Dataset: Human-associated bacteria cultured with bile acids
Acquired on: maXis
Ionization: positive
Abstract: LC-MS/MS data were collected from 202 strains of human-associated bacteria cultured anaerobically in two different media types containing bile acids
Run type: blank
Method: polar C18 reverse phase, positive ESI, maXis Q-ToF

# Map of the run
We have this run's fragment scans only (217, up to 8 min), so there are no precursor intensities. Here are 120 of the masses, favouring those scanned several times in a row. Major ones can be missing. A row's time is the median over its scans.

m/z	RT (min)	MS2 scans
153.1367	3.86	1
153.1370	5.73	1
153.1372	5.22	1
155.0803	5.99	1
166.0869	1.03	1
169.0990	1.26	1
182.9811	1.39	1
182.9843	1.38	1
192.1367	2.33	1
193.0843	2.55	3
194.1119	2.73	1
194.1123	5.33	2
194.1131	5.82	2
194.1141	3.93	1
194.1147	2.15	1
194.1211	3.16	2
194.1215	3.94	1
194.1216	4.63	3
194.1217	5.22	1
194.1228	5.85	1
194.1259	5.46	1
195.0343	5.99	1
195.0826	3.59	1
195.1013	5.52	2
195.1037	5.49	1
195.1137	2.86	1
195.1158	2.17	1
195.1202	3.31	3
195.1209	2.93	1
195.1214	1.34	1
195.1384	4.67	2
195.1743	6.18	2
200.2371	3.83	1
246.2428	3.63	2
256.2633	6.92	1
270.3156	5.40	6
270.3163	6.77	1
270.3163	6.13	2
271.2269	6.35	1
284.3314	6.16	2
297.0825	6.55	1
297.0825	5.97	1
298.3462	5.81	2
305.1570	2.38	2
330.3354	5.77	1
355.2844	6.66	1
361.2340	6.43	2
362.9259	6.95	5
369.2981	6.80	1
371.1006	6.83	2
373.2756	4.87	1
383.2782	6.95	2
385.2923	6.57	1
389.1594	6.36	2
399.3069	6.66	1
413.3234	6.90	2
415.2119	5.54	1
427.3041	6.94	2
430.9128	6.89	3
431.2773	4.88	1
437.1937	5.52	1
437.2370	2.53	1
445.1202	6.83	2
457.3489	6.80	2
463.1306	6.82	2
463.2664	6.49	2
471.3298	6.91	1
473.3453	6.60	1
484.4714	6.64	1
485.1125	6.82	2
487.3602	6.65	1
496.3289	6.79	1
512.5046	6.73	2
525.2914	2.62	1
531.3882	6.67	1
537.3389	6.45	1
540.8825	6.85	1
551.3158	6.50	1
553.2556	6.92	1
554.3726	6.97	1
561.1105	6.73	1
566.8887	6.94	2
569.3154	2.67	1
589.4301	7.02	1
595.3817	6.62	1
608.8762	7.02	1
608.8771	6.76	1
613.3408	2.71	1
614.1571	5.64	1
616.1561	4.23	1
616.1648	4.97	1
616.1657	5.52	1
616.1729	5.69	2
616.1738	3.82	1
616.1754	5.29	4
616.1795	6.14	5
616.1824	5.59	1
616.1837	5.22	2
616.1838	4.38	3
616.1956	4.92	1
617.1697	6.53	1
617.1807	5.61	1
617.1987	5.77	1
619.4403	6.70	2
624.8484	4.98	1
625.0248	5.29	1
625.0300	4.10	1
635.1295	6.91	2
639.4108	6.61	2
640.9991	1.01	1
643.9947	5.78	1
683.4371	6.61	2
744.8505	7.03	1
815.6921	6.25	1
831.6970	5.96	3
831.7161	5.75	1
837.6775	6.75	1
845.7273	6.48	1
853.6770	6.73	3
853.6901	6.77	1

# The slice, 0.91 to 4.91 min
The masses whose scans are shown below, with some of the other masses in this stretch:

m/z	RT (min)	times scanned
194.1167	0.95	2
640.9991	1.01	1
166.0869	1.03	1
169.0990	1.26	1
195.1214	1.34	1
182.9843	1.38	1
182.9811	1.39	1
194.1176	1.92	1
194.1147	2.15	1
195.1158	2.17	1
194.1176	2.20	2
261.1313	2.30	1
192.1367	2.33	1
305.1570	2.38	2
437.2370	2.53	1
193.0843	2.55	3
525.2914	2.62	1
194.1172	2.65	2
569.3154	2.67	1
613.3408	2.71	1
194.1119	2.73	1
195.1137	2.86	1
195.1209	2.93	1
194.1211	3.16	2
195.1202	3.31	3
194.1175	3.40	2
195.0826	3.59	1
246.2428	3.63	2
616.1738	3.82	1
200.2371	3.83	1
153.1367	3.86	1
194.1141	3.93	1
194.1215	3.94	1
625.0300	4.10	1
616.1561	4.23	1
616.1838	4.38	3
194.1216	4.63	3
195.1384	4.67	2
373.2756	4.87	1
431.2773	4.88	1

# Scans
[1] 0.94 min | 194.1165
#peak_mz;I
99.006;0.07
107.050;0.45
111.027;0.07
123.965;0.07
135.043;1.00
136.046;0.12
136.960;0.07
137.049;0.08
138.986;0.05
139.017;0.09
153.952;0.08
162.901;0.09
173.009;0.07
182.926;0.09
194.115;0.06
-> The ion is C11H16NO2+. A better scan would help confirm this.

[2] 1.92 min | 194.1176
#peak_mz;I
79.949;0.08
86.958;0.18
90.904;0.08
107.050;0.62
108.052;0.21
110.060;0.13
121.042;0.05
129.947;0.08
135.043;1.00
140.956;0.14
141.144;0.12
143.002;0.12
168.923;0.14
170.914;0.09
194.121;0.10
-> The ion is C11H16NO2+. A better scan would help confirm this. Confidence 0.98.
Annotated peaks:
  107.050 C7H7O+ (loss of C4H9NO)
  110.060 C6H8NO+ (loss of C5H8O)
  135.043 C8H7O2+ (loss of C3H9N)

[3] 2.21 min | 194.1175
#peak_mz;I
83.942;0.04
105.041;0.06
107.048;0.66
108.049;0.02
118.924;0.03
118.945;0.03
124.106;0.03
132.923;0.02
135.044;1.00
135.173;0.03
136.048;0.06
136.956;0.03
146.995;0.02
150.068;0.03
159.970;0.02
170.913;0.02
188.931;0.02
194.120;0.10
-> The ion is C11H16NO2+. A better scan would help confirm this. Confidence 0.97.
Annotated peaks:
  107.048 C7H7O+ (loss of C4H9NO)
  135.044 C8H7O2+ (loss of C3H9N)
  194.120 precursor

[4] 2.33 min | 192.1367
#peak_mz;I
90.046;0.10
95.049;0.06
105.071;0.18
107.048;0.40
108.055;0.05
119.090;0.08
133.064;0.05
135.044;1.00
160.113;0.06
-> The ion is C12H18NO+. Some main peaks are unassigned, so the spectrum may be mixed.

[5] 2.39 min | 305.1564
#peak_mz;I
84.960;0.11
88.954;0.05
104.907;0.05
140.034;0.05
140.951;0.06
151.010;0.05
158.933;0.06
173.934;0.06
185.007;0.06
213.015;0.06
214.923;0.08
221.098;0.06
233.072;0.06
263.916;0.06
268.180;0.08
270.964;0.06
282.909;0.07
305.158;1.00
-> Fragments with one fitting formula: 140.034 C6H6NO3+.

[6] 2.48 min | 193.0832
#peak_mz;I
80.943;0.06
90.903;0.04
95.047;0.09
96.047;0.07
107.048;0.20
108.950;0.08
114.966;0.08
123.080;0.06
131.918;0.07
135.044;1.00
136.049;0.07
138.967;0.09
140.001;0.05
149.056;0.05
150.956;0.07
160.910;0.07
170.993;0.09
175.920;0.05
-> Likely formula C9H14O3 ([M+Na]+, ion C9H14NaO3+).

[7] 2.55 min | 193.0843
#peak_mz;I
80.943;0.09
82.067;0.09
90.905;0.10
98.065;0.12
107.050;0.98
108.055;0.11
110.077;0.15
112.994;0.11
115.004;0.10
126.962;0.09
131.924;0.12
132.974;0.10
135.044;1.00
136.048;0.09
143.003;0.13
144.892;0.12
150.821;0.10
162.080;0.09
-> Tentative composition C9H14NaO3+. A better scan would help confirm this.

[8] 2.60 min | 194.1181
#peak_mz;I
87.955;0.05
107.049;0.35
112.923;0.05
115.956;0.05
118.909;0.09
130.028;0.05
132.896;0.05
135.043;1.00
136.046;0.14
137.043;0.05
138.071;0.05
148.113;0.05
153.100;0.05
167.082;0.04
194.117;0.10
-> The ion is C11H16NO2+. A better scan would help confirm this.

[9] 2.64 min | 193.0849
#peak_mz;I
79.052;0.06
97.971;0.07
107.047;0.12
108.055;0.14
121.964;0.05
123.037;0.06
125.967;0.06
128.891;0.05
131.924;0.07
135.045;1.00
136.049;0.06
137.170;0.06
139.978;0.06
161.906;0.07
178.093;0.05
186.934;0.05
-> The ion is C11H13O3+. A better scan would help confirm this.

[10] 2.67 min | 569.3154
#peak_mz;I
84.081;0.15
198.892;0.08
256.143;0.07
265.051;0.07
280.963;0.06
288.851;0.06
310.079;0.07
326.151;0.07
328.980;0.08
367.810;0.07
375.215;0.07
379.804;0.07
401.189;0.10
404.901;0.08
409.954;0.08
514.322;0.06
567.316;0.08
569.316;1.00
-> Fragments with one fitting formula: 84.081 C5H10N+. Possible markers: 84.081 (lysine or pipecolate immonium).

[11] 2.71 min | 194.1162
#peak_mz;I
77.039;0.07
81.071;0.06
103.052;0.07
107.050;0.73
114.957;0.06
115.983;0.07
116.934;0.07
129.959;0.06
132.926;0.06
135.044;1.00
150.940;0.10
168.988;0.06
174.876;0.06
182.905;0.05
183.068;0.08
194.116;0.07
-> Fragments with one fitting formula: 107.050 C7H7O+, 77.039 C6H5+.

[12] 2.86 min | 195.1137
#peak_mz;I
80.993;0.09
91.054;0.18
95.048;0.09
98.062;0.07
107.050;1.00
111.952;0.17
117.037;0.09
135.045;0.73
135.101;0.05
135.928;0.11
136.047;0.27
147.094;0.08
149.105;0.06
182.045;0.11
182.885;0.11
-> Tentative composition C10H15N2O2+. A better scan would help confirm this. Confidence 0.86.
Annotated peaks:
  91.054 C7H7+
  95.048 C6H7O+
  107.050 C7H7O+ (loss of C3H8N2O)
  135.045 C8H7O2+ (loss of C2H8N2)

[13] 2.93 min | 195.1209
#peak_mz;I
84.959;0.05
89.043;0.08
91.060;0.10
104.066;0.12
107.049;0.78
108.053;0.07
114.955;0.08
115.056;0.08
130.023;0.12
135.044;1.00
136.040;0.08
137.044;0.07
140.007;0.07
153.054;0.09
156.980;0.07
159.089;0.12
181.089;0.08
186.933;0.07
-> The ion is C11H16NO2+. The selected precursor is its M+1 isotope peak. Confidence 0.95.

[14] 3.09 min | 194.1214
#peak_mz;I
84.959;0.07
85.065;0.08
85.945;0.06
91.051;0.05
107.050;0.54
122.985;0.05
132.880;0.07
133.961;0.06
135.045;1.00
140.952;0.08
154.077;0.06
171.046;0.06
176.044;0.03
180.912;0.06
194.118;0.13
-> No confident match or formula.

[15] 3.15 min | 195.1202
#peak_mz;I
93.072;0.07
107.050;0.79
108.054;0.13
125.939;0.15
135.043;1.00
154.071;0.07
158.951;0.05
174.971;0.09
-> Tentative composition C11H16NO2+. The selected precursor is its M+1 isotope peak.

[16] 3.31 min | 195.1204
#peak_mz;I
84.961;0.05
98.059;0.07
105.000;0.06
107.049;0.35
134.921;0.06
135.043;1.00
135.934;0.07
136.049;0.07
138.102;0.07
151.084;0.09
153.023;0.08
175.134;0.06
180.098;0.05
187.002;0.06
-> Tentative composition C11H16NO2+. The selected precursor is its M+1 isotope peak.

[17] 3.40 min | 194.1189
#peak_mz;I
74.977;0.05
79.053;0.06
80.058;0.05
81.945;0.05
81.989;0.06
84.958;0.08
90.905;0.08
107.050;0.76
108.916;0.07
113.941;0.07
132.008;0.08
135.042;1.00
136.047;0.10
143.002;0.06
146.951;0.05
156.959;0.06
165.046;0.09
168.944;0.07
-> The ion is C11H16NO2+. A better scan would help confirm this. Some main peaks are unassigned, so the spectrum may be mixed.

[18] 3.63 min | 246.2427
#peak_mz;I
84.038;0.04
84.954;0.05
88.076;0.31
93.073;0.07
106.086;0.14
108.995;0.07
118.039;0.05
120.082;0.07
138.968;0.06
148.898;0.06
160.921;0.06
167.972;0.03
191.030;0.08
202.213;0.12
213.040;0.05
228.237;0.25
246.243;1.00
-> Likely formula C14H31NO2 ([M+H]+, ion C14H32NO2+).

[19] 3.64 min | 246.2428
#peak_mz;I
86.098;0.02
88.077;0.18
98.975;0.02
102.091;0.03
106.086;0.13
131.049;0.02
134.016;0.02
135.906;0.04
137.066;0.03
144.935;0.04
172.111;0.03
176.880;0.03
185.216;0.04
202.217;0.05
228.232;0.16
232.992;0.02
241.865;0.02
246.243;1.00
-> Likely formula C14H31NO2 ([M+H]+, ion C14H32NO2+).

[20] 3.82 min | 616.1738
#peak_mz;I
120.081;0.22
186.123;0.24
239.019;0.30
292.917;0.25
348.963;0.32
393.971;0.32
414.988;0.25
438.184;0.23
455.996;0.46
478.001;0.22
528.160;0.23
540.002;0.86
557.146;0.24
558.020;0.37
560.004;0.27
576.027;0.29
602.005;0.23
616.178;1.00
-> Fragments with one fitting formula: 120.081 C8H10N+. Possible markers: 120.081 (phenylalanine immonium).

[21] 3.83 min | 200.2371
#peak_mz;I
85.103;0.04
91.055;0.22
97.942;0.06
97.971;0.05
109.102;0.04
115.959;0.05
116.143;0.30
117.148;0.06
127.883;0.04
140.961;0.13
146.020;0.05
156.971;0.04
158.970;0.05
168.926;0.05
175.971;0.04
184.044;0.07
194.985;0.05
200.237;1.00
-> Tentative composition C13H30N+.

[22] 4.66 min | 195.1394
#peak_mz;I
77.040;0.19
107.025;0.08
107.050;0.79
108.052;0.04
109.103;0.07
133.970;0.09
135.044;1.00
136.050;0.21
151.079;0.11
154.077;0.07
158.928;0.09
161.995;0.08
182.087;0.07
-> Tentative composition C12H19O2+. A better scan would help confirm this. Some main peaks are unassigned, so the spectrum may be mixed.

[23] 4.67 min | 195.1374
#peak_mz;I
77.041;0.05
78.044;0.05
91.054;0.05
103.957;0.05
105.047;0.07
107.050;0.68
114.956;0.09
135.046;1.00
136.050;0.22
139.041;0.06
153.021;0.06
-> Tentative composition C12H19O2+. A better scan would help confirm this. Some main peaks are unassigned, so the spectrum may be mixed.

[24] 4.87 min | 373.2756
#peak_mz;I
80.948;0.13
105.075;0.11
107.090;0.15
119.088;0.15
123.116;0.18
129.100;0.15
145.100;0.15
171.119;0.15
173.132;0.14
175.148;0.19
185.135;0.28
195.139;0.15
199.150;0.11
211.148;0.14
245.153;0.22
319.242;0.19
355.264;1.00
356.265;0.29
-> Candidate ion formulas, none certain: C24H37O3+, score 0.73. Assuming C24H37O3+: fragment formulas: 355.264 C24H35O2+, 319.242 C24H31+, 245.153 C16H21O2+, 211.148 C16H19+, 175.148 C13H19+, 173.132 C13H17+, 145.100 C11H13+, 123.116 C9H15+. Losses from the precursor: H2O to 355.264.

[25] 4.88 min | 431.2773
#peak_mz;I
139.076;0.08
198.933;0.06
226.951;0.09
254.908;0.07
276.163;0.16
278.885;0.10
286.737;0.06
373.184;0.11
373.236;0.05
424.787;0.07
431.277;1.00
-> The ion is C24H40NaO5+. A better scan would help confirm this.

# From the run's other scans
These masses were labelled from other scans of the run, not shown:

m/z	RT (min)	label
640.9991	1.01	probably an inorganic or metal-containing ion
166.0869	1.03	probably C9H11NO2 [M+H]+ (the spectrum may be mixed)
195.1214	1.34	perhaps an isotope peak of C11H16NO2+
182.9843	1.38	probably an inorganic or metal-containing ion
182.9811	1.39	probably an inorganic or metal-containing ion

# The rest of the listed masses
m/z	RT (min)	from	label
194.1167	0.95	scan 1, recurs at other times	probably C11H16NO2+ (perhaps background, or a peak's tail)
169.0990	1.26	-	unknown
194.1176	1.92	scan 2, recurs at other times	probably C11H16NO2+ (perhaps background, or a peak's tail)
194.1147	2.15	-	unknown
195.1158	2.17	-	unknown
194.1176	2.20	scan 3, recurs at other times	probably C11H16NO2+ (perhaps background, or a peak's tail)
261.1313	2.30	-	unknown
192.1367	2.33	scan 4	probably C12H18NO+ (the spectrum may be mixed)
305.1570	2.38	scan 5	unknown
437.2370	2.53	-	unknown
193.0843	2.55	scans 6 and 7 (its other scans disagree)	probably C9H14O3 [M+Na]+
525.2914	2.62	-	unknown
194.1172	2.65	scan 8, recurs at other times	probably C11H16NO2+ (perhaps background, or a peak's tail)
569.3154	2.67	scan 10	unknown
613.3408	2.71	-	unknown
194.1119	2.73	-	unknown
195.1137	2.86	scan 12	tentatively C10H15N2O2+
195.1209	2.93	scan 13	perhaps an isotope peak of C11H16NO2+
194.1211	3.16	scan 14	unknown
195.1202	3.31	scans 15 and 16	perhaps an isotope peak of C11H16NO2+
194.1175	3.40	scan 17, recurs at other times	probably C11H16NO2+ (the spectrum may be mixed) (perhaps background, or a peak's tail)
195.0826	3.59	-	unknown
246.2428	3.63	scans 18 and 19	probably C14H31NO2 [M+H]+
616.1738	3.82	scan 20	unknown
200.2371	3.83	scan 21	tentatively C13H30N+
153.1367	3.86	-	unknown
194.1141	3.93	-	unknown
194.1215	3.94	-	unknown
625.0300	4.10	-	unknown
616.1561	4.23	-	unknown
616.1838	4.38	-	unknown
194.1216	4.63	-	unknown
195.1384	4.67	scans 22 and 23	tentatively C12H19O2+ (the spectrum may be mixed)
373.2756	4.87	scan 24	unknown
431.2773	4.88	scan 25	probably C24H40NaO5+